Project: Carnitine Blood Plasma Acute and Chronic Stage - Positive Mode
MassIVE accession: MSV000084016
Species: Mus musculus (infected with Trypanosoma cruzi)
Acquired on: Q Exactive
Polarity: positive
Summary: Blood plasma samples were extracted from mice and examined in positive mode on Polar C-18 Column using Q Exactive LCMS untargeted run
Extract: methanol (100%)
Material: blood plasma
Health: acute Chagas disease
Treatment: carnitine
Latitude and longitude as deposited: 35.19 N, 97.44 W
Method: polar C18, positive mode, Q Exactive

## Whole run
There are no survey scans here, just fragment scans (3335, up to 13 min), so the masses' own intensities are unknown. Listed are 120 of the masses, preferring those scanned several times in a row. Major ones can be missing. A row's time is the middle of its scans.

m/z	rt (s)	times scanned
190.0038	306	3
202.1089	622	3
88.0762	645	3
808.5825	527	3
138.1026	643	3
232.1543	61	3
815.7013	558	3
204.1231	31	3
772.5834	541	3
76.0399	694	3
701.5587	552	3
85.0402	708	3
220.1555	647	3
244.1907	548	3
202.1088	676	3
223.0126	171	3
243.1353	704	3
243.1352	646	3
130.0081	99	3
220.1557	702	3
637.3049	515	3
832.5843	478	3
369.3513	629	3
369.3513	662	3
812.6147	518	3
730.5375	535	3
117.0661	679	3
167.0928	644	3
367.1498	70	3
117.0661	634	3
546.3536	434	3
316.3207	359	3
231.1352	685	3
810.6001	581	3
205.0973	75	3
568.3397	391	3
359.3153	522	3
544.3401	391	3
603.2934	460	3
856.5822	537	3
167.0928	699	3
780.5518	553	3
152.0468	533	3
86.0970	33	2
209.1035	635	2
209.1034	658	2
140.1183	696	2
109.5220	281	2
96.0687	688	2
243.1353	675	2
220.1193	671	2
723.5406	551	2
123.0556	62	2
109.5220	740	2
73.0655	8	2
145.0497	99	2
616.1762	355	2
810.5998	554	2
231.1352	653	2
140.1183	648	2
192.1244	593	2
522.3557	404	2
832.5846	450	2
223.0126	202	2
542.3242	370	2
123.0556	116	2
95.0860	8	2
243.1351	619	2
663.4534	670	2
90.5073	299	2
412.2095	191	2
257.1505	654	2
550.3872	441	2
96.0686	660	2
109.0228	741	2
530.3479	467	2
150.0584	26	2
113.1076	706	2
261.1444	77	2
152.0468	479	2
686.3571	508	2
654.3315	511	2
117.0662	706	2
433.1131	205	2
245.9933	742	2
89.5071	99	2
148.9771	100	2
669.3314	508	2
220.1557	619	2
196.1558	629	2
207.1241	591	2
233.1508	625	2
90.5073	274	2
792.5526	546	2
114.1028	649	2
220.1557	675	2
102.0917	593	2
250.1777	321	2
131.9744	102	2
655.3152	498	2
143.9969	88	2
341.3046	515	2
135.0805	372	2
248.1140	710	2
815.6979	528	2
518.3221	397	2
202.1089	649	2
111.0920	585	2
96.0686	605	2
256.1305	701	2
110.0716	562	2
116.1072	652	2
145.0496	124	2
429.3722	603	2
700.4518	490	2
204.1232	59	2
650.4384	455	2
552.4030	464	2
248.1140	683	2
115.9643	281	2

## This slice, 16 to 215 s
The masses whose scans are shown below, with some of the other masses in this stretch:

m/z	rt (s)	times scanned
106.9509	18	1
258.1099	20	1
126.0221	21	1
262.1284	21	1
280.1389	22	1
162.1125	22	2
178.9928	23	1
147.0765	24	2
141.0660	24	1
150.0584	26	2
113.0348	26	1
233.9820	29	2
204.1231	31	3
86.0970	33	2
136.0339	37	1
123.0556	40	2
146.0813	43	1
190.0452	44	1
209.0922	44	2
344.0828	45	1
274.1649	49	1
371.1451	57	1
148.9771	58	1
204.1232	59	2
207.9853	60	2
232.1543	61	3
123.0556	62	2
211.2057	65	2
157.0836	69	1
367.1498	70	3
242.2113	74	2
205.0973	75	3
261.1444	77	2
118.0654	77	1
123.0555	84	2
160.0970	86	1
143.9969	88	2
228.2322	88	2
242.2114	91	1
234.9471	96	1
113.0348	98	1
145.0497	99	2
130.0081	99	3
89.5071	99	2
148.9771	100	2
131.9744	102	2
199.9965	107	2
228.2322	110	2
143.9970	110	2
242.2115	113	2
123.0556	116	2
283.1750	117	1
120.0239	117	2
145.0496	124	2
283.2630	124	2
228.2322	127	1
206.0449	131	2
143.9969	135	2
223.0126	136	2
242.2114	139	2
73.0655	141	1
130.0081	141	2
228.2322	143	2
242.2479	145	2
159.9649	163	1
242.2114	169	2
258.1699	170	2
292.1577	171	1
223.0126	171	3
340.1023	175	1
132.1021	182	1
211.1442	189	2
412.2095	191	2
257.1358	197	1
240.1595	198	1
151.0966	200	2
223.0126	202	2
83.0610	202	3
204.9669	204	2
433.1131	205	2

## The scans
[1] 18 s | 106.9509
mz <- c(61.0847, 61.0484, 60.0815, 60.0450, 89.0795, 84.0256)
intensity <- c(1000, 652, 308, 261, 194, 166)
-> No confident match or formula.

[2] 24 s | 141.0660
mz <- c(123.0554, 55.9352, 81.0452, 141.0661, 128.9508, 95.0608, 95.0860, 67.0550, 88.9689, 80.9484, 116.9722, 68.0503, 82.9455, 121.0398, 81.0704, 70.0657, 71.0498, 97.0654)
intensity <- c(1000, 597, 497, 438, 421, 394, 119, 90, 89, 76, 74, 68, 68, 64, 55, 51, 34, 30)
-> Tentatively imidazole propionate, O=C(O)CCc1c[nH]cn1 (C6H8N2O2, [M+H]+). Confidence 0.58.
Chance of each structure for C6H8N2O2 [M+H]+:
- imidazole propionate, O=C(O)CCc1c[nH]cn1 (58%)
- something else (42%)
Peak formulas, by exact mass:
- 141.0661 precursor
- 123.0554 C6H7N2O+ (H2O lost)
- 95.0608 C5H7N2+ (CH2O2 lost)
- 81.0452 C4H5N2+ (C2H4O2 lost)
- 70.0657 C4H8N+ (C2HNO2 lost)
- 68.0503 C4H6N+ (C2H3NO2 lost)
- 67.0550 C5H7+ (CH2N2O2 lost)

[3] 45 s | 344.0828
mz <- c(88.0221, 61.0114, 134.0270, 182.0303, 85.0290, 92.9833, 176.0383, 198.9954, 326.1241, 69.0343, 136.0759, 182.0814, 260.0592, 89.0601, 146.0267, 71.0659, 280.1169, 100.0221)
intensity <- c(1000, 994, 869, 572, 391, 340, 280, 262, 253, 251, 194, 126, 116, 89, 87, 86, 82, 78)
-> Ranked ion formulas (unconfirmed): C11H22NO7S2+ 0.64. Under C11H22NO7S2+: fragments: 260.0592 C10H14NO5S+, 182.0814 C9H12NO3+, 176.0383 C6H10NO3S+, 146.0267 C5H8NO2S+, 136.0759 C8H10NO+, 134.0270 C4H8NO2S+, 100.0221 C4H6NS+, 92.9833 C2H5S2+, 89.0601 C4H9O2+, 88.0221 C3H6NS+, 85.0290 C4H5O2+, 69.0343 C4H5O+, 61.0114 C2H5S+. Mass differences fit C6H10O5 to 182.0303.

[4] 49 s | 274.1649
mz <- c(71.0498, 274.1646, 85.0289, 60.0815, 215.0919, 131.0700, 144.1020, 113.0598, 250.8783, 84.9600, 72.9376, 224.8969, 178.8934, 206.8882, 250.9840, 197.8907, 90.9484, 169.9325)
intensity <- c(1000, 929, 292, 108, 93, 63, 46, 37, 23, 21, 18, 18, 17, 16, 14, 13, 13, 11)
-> Ion C13H24NO5+, likely [M+H]+ of C13H23NO5; structure open. Confidence 0.72.
Peak formulas, by exact mass:
- 274.1646 precursor
- 215.0919 C10H15O5+ (C3H9N lost)
- 144.1020 C7H14NO2+ (C6H10O3 lost)
- 131.0700 C6H11O3+ (C7H13NO2 lost)
- 85.0289 C4H5O2+ (C9H19NO3 lost)
- 71.0498 C4H7O+
- 60.0815 C3H10N+

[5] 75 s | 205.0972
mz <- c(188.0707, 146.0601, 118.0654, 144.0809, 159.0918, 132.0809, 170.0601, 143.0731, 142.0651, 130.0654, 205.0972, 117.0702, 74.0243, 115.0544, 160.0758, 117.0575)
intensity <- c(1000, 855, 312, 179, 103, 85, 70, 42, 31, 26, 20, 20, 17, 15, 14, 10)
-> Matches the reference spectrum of Tryptophan. Formula C11H12N2O2, ion [M+H]+, structure NC(Cc1c[nH]c2ccccc12)C(=O)O. The isomer O=C(O)CNCc1c[nH]c2ccccc12 fits about as well. (Indoles and derivatives).
Peak formulas, by exact mass:
- 205.0972 precursor
- 188.0707 C11H10NO2+ (NH3 lost)
- 170.0601 C11H8NO+ (H2O + NH3 lost)
- 160.0758 C10H10NO+ (CH3NO lost)
- 159.0918 C10H11N2+ (CH2O2 lost)
- 146.0601 C9H8NO+ (C2H5NO lost)
- 144.0809 C10H10N+ (CH3NO2 lost)
- 142.0651 C10H8N+ (CH5NO2 lost)
- 132.0809 C9H10N+ (C2H3NO2 lost)
- 130.0654 C9H8N+ (C2H5NO2 lost)
- 118.0654 C8H8N+ (C3H5NO2 lost)
- 117.0702 C9H9+ (C2H4N2O2 lost)
- 115.0544 C9H7+ (C2H6N2O2 lost)
- 74.0243 C2H4NO2+ (C9H9N lost)

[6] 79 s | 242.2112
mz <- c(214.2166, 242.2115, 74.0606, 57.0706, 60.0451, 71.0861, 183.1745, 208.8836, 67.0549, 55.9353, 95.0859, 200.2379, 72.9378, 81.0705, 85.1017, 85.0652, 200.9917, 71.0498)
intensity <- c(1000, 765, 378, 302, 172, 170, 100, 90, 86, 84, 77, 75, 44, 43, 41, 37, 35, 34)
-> Ion formula C14H28NO2+; adduct and structure open. Confidence 0.97.
Peak formulas, by exact mass:
- 242.2115 precursor
- 214.2166 C13H28NO+ (CO lost)
- 183.1745 C12H23O+ (C2H5NO lost)
- 95.0859 C7H11+ (C7H17NO2 lost)
- 85.1017 C6H13+ (C8H15NO2 lost)
- 81.0705 C6H9+ (C8H19NO2 lost)
- 74.0606 C3H8NO+ (C11H20O lost)
- 71.0861 C5H11+ (C9H17NO2 lost)
- 67.0549 C5H7+ (C9H21NO2 lost)
- 60.0451 C2H6NO+ (C12H22O lost)
- 57.0706 C4H9+ (C10H19NO2 lost)

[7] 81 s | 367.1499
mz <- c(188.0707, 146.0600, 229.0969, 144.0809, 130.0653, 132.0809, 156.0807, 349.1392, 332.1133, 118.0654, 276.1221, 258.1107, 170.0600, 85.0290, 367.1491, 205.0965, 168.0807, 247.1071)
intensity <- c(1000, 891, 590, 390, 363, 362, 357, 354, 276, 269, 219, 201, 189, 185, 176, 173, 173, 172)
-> Formula C17H22N2O7, ion [M+H]+. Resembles 1-beta-D-Glucopyranosyl-L-tryptophan (OC1C(O)C(O)C(CO)OC1n1cc(CC(N)C(=O)O)c2ccccc21) but not peak for peak; possibly an isomer. (Nucleoside and nucleotide analogues).
Peak formulas, by exact mass:
- 367.1491 precursor
- 332.1133 C17H18NO6+ (H2O + NH3 lost)
- 258.1107 C12H18O6+•
- 229.0969 C13H13N2O2+ (C4H10O5 lost)
- 188.0707 C11H10NO2+ (C6H13NO5 lost)
- 170.0600 C11H8NO+ (C6H15NO6 lost)
- 168.0807 C12H10N+ (C5H13NO7 lost)
- 156.0807 C11H10N+
- 146.0600 C9H8NO+
- 144.0809 C10H10N+
- 132.0809 C9H10N+
- 130.0653 C9H8N+
- 118.0654 C8H8N+
- 85.0290 C4H5O2+

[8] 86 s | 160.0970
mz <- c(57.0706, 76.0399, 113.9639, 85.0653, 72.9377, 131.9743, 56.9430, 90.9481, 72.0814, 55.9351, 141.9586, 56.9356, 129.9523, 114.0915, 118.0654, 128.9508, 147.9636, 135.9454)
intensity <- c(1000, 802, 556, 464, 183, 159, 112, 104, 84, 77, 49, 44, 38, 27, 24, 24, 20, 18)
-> Ion C7H14NO3+, likely [M+H]+ of C7H13NO3; structure open. Confidence 0.99. Class: Carboxylic acids and derivatives.
Chance of each structure for C7H13NO3 [M+H]+:
- Gly-C5:0, CCCCC(=O)NCC(=O)O (30%)
- Isovalerylglycine, CC(C)CC(=O)NCC(=O)O (15%)
- 2-methylbutyrylglycine, CCC(C)C(=O)NCC(=O)O (5%)
- something else (50%)
Peak formulas, by exact mass:
- 85.0653 C5H9O+ (C2H5NO2 lost)
- 76.0399 C2H6NO2+ (C5H8O lost)
- 72.0814 C4H10N+ (C3H4O3 lost)
- 57.0706 C4H9+ (C3H5NO3 lost)

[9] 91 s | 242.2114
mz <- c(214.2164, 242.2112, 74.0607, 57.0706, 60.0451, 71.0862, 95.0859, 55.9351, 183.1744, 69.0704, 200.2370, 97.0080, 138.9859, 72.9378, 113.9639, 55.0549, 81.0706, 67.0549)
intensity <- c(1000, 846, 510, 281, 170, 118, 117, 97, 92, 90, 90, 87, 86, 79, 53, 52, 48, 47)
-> Ion formula C14H28NO2+; adduct and structure open. Confidence 0.97.
Peak formulas, by exact mass:
- 242.2112 precursor
- 214.2164 C13H28NO+ (CO lost)
- 183.1744 C12H23O+ (C2H5NO lost)
- 95.0859 C7H11+ (C7H17NO2 lost)
- 81.0706 C6H9+ (C8H19NO2 lost)
- 74.0607 C3H8NO+ (C11H20O lost)
- 71.0862 C5H11+ (C9H17NO2 lost)
- 69.0704 C5H9+ (C9H19NO2 lost)
- 67.0549 C5H7+ (C9H21NO2 lost)
- 60.0451 C2H6NO+ (C12H22O lost)
- 57.0706 C4H9+ (C10H19NO2 lost)
- 55.0549 C4H7+ (C10H21NO2 lost)

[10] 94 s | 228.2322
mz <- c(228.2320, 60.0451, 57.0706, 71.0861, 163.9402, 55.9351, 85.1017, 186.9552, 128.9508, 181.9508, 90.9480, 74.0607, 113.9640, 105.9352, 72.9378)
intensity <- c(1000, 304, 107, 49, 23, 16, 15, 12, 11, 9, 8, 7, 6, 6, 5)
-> Ion C14H30NO+, likely [M+H]+ of C14H29NO; structure open. Confidence 0.94.
Chance of each structure for C14H29NO [M+H]+:
- N-dodecylacetamide, CCCCCCCCCCCCNC(C)=O (48%)
- something else (52%)
Peak formulas, by exact mass:
- 228.2320 precursor
- 85.1017 C6H13+ (C8H17NO lost)
- 71.0861 C5H11+ (C9H19NO lost)
- 60.0451 C2H6NO+ (C12H24 lost)
- 57.0706 C4H9+ (C10H21NO lost)

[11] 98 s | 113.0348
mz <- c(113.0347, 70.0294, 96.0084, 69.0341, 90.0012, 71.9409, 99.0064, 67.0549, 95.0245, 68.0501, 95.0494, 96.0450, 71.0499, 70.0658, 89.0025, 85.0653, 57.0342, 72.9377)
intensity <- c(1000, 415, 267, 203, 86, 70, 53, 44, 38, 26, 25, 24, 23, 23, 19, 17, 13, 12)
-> Ion C4H5N2O2+, likely [M+H]+ of C4H4N2O2; structure open. Confidence 0.99. Class: Diazines.
Chance of each structure for C4H4N2O2 [M+H]+:
- Uracil, O=c1cc[nH]c(=O)[nH]1 (40%)
- something else (60%)
Peak formulas, by exact mass:
- 113.0347 precursor
- 96.0084 C4H2NO2+ (NH3 lost)
- 95.0245 C4H3N2O+ (H2O lost)
- 70.0294 C3H4NO+ (HNCO lost)

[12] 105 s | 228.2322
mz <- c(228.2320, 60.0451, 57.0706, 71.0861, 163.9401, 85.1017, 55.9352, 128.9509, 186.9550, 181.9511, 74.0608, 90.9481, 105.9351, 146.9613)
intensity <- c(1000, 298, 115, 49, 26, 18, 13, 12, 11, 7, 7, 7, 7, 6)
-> Ion C14H30NO+, likely [M+H]+ of C14H29NO; structure open. Confidence 0.94.
Chance of each structure for C14H29NO [M+H]+:
- N-dodecylacetamide, CCCCCCCCCCCCNC(C)=O (48%)
- something else (52%)
Peak formulas, by exact mass:
- 228.2320 precursor
- 85.1017 C6H13+ (C8H17NO lost)
- 71.0861 C5H11+ (C9H19NO lost)
- 60.0451 C2H6NO+ (C12H24 lost)
- 57.0706 C4H9+ (C10H21NO lost)

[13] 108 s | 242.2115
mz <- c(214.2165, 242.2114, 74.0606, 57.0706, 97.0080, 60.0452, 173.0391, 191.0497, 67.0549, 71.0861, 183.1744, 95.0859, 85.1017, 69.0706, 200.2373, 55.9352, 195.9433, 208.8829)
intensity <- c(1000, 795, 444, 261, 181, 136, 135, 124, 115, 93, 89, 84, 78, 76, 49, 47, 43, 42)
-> Ion formula C14H28NO2+; adduct and structure open. Confidence 0.97.
Peak formulas, by exact mass:
- 242.2114 precursor
- 214.2165 C13H28NO+ (CO lost)
- 183.1744 C12H23O+ (C2H5NO lost)
- 95.0859 C7H11+ (C7H17NO2 lost)
- 85.1017 C6H13+ (C8H15NO2 lost)
- 74.0606 C3H8NO+ (C11H20O lost)
- 71.0861 C5H11+ (C9H17NO2 lost)
- 69.0706 C5H9+ (C9H19NO2 lost)
- 67.0549 C5H7+ (C9H21NO2 lost)
- 60.0452 C2H6NO+ (C12H22O lost)
- 57.0706 C4H9+ (C10H19NO2 lost)

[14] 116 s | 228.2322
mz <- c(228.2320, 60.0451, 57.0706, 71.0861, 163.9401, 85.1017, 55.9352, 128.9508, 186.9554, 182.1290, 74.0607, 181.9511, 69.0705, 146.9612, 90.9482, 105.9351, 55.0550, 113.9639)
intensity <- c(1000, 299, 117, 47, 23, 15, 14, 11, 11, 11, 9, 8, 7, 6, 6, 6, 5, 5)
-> Ion C14H30NO+, likely [M+H]+ of C14H29NO; structure open. Confidence 0.94.
Chance of each structure for C14H29NO [M+H]+:
- N-dodecylacetamide, CCCCCCCCCCCCNC(C)=O (48%)
- something else (52%)
Peak formulas, by exact mass:
- 228.2320 precursor
- 85.1017 C6H13+ (C8H17NO lost)
- 71.0861 C5H11+ (C9H19NO lost)
- 60.0451 C2H6NO+ (C12H24 lost)
- 57.0706 C4H9+ (C10H21NO lost)

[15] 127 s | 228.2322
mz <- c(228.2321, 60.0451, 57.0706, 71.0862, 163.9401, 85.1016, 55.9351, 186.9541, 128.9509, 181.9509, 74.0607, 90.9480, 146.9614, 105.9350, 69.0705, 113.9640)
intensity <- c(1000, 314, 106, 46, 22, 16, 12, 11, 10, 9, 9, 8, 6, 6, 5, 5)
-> Ion C14H30NO+, likely [M+H]+ of C14H29NO; structure open. Confidence 0.94.
Chance of each structure for C14H29NO [M+H]+:
- N-dodecylacetamide, CCCCCCCCCCCCNC(C)=O (48%)
- something else (52%)
Peak formulas, by exact mass:
- 228.2321 precursor
- 85.1016 C6H13+ (C8H17NO lost)
- 71.0862 C5H11+ (C9H19NO lost)
- 60.0451 C2H6NO+ (C12H24 lost)
- 57.0706 C4H9+ (C10H21NO lost)

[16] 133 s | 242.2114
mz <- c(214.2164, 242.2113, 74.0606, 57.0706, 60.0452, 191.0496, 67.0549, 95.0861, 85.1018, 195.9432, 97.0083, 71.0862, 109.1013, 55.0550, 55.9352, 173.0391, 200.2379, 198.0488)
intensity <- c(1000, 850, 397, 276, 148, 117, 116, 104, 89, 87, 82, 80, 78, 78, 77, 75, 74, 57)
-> Ion formula C14H28NO2+; adduct and structure open. Confidence 0.97.
Peak formulas, by exact mass:
- 242.2113 precursor
- 214.2164 C13H28NO+ (CO lost)
- 109.1013 C8H13+ (C6H15NO2 lost)
- 95.0861 C7H11+ (C7H17NO2 lost)
- 85.1018 C6H13+ (C8H15NO2 lost)
- 74.0606 C3H8NO+ (C11H20O lost)
- 71.0862 C5H11+ (C9H17NO2 lost)
- 67.0549 C5H7+ (C9H21NO2 lost)
- 60.0452 C2H6NO+ (C12H22O lost)
- 57.0706 C4H9+ (C10H19NO2 lost)
- 55.0550 C4H7+ (C10H21NO2 lost)

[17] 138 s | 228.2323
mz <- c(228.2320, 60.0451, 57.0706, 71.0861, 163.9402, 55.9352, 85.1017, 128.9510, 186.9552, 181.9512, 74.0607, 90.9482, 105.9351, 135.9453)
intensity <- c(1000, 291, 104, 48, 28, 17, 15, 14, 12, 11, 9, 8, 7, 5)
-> Ion C14H30NO+, likely [M+H]+ of C14H29NO; structure open. Confidence 0.94.
Chance of each structure for C14H29NO [M+H]+:
- N-dodecylacetamide, CCCCCCCCCCCCNC(C)=O (48%)
- something else (52%)
Peak formulas, by exact mass:
- 228.2320 precursor
- 85.1017 C6H13+ (C8H17NO lost)
- 71.0861 C5H11+ (C9H19NO lost)
- 60.0451 C2H6NO+ (C12H24 lost)
- 57.0706 C4H9+ (C10H21NO lost)

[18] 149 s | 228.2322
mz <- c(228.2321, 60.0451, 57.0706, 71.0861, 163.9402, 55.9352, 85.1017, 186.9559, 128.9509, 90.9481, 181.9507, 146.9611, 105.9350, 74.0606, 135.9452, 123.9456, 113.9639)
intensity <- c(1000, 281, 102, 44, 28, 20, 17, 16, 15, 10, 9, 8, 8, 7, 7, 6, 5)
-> Ion C14H30NO+, likely [M+H]+ of C14H29NO; structure open. Confidence 0.94.
Chance of each structure for C14H29NO [M+H]+:
- N-dodecylacetamide, CCCCCCCCCCCCNC(C)=O (48%)
- something else (52%)
Peak formulas, by exact mass:
- 228.2321 precursor
- 85.1017 C6H13+ (C8H17NO lost)
- 71.0861 C5H11+ (C9H19NO lost)
- 60.0451 C2H6NO+ (C12H24 lost)
- 57.0706 C4H9+ (C10H21NO lost)

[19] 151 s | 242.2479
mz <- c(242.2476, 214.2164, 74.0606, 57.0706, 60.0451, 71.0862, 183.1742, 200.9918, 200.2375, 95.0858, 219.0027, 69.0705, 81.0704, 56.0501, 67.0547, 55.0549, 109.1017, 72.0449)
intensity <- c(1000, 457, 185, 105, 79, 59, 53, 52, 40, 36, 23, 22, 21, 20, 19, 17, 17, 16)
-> Ion C15H32NO+, likely [M+H]+ of C15H31NO; structure open. Confidence 0.89.
Peak formulas, by exact mass:
- 242.2476 precursor
- 214.2164 C13H28NO+ (C2H4 lost)
- 200.2375 C13H30N+ (C2H2O lost)
- 183.1742 C12H23O+ (C3H9N lost)
- 95.0858 C7H11+
- 81.0704 C6H9+
- 74.0606 C3H8NO+ (C12H24 lost)
- 71.0862 C5H11+ (C10H21NO lost)
- 69.0705 C5H9+ (C10H23NO lost)
- 67.0547 C5H7+
- 60.0451 C2H6NO+ (C13H26 lost)
- 57.0706 C4H9+ (C11H23NO lost)
- 56.0501 C3H6N+ (C12H26O lost)

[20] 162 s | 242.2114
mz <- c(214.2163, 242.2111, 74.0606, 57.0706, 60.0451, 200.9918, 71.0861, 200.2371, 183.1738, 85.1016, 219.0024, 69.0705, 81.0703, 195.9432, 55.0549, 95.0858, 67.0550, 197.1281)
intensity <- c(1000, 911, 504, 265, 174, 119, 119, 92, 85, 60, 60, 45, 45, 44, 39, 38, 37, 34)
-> Ion formula C14H28NO2+; adduct and structure open. Confidence 0.97.
Peak formulas, by exact mass:
- 242.2111 precursor
- 214.2163 C13H28NO+ (CO lost)
- 85.1016 C6H13+ (C8H15NO2 lost)
- 81.0703 C6H9+ (C8H19NO2 lost)
- 74.0606 C3H8NO+ (C11H20O lost)
- 71.0861 C5H11+ (C9H17NO2 lost)
- 69.0705 C5H9+ (C9H19NO2 lost)
- 60.0451 C2H6NO+ (C12H22O lost)
- 57.0706 C4H9+ (C10H19NO2 lost)

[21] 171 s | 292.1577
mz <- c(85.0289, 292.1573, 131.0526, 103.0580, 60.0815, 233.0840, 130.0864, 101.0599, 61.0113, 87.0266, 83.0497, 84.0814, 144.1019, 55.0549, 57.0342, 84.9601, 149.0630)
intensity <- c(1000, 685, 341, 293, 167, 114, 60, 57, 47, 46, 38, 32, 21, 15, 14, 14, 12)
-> Ion C13H26NO4S+, likely [M]+ of C13H26NO4S; structure open. Confidence 0.97. Class: Fatty Acyls.
Chance of each structure for C13H26NO4S [M]+:
- CSCCCCC(=O)OC(CC(=O)O)C[N+](C)(C)C (in silico) (22%)
- something else (78%)
Peak formulas, by exact mass:
- 292.1573 precursor
- 233.0840 C10H17O4S+ (C3H9N lost)
- 131.0526 C6H11OS+ (C7H15NO3 lost)
- 130.0864 C6H12NO2+ (C7H14O2S lost)
- 103.0580 C5H11S+ (C8H15NO4 lost)
- 101.0599 C5H9O2+ (C8H17NO2S lost)
- 87.0266 C4H7S+
- 85.0289 C4H5O2+
- 61.0113 C2H5S+
- 60.0815 C3H10N+

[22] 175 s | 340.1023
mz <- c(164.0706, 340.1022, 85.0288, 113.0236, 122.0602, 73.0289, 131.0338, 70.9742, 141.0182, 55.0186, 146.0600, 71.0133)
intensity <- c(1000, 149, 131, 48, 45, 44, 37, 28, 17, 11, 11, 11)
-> Ion formula C15H18NO8+; adduct and structure open. Confidence 1.00. Class: Organooxygen compounds.
Peak formulas, by exact mass:
- 340.1022 precursor
- 164.0706 C9H10NO2+ (C6H8O6 lost)
- 122.0602 C7H8NO+
- 113.0236 C5H5O3+
- 85.0288 C4H5O2+
- 73.0289 C3H5O2+

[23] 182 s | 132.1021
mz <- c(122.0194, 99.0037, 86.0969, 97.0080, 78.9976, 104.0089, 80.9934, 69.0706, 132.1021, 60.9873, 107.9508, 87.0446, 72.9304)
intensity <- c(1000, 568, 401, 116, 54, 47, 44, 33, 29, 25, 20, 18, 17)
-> Ion formula C6H14NO2+; adduct and structure open. Much of the strong signal is not assigned to this ion.

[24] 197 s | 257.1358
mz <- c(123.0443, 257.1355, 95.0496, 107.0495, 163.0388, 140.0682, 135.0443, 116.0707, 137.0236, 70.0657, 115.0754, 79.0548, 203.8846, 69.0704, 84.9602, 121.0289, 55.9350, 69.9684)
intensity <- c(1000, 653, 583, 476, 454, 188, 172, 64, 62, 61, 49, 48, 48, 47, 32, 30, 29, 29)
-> Unassigned.

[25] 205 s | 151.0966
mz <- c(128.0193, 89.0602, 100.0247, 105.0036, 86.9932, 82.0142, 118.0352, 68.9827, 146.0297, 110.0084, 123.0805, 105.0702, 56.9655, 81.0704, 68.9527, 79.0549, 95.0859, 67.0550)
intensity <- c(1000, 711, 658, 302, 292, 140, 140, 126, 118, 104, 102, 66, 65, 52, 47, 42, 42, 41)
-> Ion formula C6H15O4+; adduct and structure open. Much of the strong signal is not assigned to this ion.

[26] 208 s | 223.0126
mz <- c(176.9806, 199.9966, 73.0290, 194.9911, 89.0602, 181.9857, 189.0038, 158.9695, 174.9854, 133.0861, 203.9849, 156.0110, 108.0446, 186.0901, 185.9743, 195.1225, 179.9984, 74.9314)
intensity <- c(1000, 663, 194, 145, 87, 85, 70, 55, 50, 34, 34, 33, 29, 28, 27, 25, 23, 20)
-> Likely metal adduct ion. Confidence 0.66.

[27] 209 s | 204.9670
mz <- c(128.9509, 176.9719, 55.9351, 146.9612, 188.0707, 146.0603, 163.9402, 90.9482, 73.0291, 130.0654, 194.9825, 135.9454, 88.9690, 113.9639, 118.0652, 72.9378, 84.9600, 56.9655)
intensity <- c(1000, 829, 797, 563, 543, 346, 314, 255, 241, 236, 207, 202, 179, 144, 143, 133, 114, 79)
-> Likely inorganic or metal-containing ion. Confidence 0.80.

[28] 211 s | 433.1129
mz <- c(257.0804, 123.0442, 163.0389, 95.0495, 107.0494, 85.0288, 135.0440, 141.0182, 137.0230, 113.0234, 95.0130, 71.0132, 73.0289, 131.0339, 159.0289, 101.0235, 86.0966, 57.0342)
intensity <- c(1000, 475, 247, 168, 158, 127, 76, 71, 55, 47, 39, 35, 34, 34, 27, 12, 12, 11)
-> Ion formula C21H21O10+; adduct and structure open. Confidence 1.00. Class: Isoflavonoids.
Peak formulas, by exact mass:
- 163.0389 C9H7O3+
- 141.0182 C6H5O4+
- 137.0230 C7H5O3+
- 135.0440 C8H7O2+
- 123.0442 C7H7O2+
- 113.0234 C5H5O3+
- 107.0494 C7H7O+
- 95.0495 C6H7O+
- 85.0288 C4H5O2+

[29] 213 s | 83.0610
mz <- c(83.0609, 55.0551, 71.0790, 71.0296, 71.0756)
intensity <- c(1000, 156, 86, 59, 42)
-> Tentative composition C4H7N2+.

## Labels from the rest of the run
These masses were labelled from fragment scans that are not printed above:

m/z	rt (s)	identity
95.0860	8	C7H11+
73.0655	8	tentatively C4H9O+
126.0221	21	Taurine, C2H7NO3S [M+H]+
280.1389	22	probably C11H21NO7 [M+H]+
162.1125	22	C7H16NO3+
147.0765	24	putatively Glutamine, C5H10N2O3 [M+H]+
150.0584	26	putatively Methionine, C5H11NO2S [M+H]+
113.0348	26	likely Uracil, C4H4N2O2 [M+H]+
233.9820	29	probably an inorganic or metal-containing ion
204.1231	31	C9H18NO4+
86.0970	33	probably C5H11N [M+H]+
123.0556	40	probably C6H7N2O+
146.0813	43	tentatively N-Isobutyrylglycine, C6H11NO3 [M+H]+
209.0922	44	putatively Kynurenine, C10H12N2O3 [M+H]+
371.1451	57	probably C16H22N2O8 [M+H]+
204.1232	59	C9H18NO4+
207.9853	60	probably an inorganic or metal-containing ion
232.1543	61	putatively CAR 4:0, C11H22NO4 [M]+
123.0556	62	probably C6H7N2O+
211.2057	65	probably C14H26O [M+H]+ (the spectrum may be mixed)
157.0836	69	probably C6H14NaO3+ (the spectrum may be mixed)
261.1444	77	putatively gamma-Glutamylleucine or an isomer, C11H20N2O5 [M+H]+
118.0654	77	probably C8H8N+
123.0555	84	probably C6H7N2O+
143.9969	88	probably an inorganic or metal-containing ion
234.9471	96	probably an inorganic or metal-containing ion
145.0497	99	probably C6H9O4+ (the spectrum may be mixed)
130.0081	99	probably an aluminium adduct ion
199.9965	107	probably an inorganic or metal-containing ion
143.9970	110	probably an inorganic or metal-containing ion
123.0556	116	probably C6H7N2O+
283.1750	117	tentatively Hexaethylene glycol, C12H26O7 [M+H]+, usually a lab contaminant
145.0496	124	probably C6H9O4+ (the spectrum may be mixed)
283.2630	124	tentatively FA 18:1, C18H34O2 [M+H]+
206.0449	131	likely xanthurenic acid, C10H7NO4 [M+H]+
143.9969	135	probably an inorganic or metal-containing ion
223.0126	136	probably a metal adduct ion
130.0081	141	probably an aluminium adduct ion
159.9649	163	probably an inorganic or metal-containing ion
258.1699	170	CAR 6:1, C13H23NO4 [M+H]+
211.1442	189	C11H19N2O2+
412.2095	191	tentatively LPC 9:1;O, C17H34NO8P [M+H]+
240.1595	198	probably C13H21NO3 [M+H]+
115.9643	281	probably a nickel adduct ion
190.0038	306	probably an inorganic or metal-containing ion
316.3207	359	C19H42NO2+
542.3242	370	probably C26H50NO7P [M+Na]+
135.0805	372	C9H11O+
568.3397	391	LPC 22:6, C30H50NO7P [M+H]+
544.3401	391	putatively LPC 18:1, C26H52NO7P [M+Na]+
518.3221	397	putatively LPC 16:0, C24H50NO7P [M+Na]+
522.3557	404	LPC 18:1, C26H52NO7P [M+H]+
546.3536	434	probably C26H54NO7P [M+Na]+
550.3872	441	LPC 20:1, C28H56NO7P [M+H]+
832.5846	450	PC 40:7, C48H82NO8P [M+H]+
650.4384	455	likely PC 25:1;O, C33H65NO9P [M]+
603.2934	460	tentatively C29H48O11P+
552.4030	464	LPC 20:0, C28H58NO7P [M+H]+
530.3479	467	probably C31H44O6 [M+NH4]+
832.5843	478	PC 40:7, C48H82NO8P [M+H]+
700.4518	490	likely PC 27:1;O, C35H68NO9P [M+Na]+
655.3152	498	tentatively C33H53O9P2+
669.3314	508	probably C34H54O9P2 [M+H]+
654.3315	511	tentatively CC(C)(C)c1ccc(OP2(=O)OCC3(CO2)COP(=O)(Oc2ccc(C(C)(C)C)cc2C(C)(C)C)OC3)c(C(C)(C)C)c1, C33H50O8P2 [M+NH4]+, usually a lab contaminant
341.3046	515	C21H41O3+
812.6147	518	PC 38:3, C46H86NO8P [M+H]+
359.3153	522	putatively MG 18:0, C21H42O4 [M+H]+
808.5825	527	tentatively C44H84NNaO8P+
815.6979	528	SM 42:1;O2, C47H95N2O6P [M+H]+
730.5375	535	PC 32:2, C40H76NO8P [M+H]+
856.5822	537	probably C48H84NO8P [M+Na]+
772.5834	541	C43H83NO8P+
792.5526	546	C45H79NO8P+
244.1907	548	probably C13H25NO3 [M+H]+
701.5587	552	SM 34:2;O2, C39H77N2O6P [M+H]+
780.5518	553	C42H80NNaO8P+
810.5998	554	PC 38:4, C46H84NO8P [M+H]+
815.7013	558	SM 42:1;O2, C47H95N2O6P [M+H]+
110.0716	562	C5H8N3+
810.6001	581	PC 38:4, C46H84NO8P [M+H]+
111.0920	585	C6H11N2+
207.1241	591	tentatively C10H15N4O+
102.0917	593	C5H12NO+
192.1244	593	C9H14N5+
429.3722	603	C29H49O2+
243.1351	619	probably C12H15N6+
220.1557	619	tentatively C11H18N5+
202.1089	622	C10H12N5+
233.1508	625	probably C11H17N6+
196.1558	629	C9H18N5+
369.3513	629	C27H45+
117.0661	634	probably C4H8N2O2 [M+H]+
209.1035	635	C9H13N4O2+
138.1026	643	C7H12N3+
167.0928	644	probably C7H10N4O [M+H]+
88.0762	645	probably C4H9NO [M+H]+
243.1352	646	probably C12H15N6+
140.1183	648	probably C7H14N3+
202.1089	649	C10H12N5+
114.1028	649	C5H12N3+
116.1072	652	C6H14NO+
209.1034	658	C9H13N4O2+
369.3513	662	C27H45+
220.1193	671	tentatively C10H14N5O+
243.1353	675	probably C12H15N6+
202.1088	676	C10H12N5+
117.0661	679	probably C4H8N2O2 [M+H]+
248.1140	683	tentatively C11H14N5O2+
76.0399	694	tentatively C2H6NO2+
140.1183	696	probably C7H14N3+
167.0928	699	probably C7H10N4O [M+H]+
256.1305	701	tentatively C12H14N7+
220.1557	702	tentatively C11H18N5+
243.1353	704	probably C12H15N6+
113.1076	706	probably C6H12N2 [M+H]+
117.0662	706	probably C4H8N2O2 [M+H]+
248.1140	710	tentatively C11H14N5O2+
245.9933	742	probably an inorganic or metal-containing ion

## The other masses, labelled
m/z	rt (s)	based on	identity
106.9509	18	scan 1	no label
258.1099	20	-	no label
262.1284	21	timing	probably [M+H-H2O]+ of the molecule that gives 280.1389 (C11H21NO7)
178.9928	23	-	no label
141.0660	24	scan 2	tentatively imidazole propionate, C6H8N2O2 [M+H]+
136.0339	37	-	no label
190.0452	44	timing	probably [M+2Na-H]+ of the molecule that gives 146.0813 (tentatively N-Isobutyrylglycine)
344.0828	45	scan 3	no label
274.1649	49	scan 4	probably C13H23NO5 [M+H]+
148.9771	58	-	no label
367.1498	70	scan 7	tentatively 1-beta-D-Glucopyranosyl-L-tryptophan or an isomer, C17H22N2O7 [M+H]+
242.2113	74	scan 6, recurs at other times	C14H28NO2+ (perhaps background, or a peak's tail)
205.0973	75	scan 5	putatively Tryptophan or an isomer, C11H12N2O2 [M+H]+
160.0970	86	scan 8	probably C7H13NO3 [M+H]+
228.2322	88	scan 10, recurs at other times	probably C14H29NO [M+H]+ (perhaps background, or a peak's tail)
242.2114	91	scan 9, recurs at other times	C14H28NO2+ (perhaps background, or a peak's tail)
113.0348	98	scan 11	probably C4H4N2O2 [M+H]+
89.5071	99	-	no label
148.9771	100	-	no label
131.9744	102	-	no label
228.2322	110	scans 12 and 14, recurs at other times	probably C14H29NO [M+H]+ (perhaps background, or a peak's tail)
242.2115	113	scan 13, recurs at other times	C14H28NO2+ (perhaps background, or a peak's tail)
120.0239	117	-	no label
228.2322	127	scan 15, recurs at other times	probably C14H29NO [M+H]+ (perhaps background, or a peak's tail)
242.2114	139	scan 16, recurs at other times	C14H28NO2+ (perhaps background, or a peak's tail)
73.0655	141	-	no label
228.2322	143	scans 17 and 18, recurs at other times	probably C14H29NO [M+H]+ (perhaps background, or a peak's tail)
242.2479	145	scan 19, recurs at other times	probably C15H31NO [M+H]+ (perhaps background, or a peak's tail)
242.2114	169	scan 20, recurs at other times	C14H28NO2+ (perhaps background, or a peak's tail)
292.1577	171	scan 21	probably C13H26NO4S [M]+
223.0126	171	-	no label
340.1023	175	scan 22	C15H18NO8+
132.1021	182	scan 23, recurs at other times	probably C6H14NO2+ (the spectrum may be mixed) (perhaps background, or a peak's tail)
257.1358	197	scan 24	no label
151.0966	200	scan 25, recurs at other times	probably C6H15O4+ (the spectrum may be mixed) (perhaps background, or a peak's tail)
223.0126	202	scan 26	probably a metal adduct ion
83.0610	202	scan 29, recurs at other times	tentatively C4H7N2+ (perhaps background, or a peak's tail)
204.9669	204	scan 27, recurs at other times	probably an inorganic or metal-containing ion (perhaps background, or a peak's tail)
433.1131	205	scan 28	C21H21O10+
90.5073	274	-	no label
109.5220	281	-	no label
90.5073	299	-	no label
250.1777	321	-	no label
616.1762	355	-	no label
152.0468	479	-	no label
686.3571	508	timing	probably [M+NH4]+ of the molecule that gives 669.3314 (C34H54O9P2)
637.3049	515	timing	probably [M+H]+ of the molecule that gives 654.3315 (C33H50O8P2), usually a lab contaminant
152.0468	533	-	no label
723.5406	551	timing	probably [M+Na]+ of the molecule that gives 701.5587 (SM 34:2;O2)
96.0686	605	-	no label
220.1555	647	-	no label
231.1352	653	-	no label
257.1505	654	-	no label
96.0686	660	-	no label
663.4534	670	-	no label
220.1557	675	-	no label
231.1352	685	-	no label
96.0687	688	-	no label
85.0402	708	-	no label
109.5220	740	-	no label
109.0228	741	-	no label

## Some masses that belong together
- At 22 s, 2 masses probably come from one molecule, C11H21NO7: 280.1389 [M+H]+ and 262.1284 [M+H-H2O]+.
- At 43 s, 2 masses probably come from one molecule, tentatively N-Isobutyrylglycine (C6H11NO3): 146.0813 [M+H]+ and 190.0452 [M+2Na-H]+.
- At 508 s, 2 masses probably come from one molecule, C34H54O9P2: 669.3314 [M+H]+ and 686.3571 [M+NH4]+.
- At 511 s, 2 masses probably come from one molecule, tentatively CC(C)(C)c1ccc(OP2(=O)OCC3(CO2)COP(=O)(Oc2ccc(C(C)(C)C)cc2C(C)(C)C)OC3)c(C(C)(C)C)c1 (C33H50O8P2), usually a lab contaminant: 654.3315 [M+NH4]+ and 637.3049 [M+H]+.
- At 552 s, 2 masses probably come from one molecule, SM 34:2;O2 (C39H77N2O6P): 701.5587 [M+H]+ and 723.5406 [M+Na]+.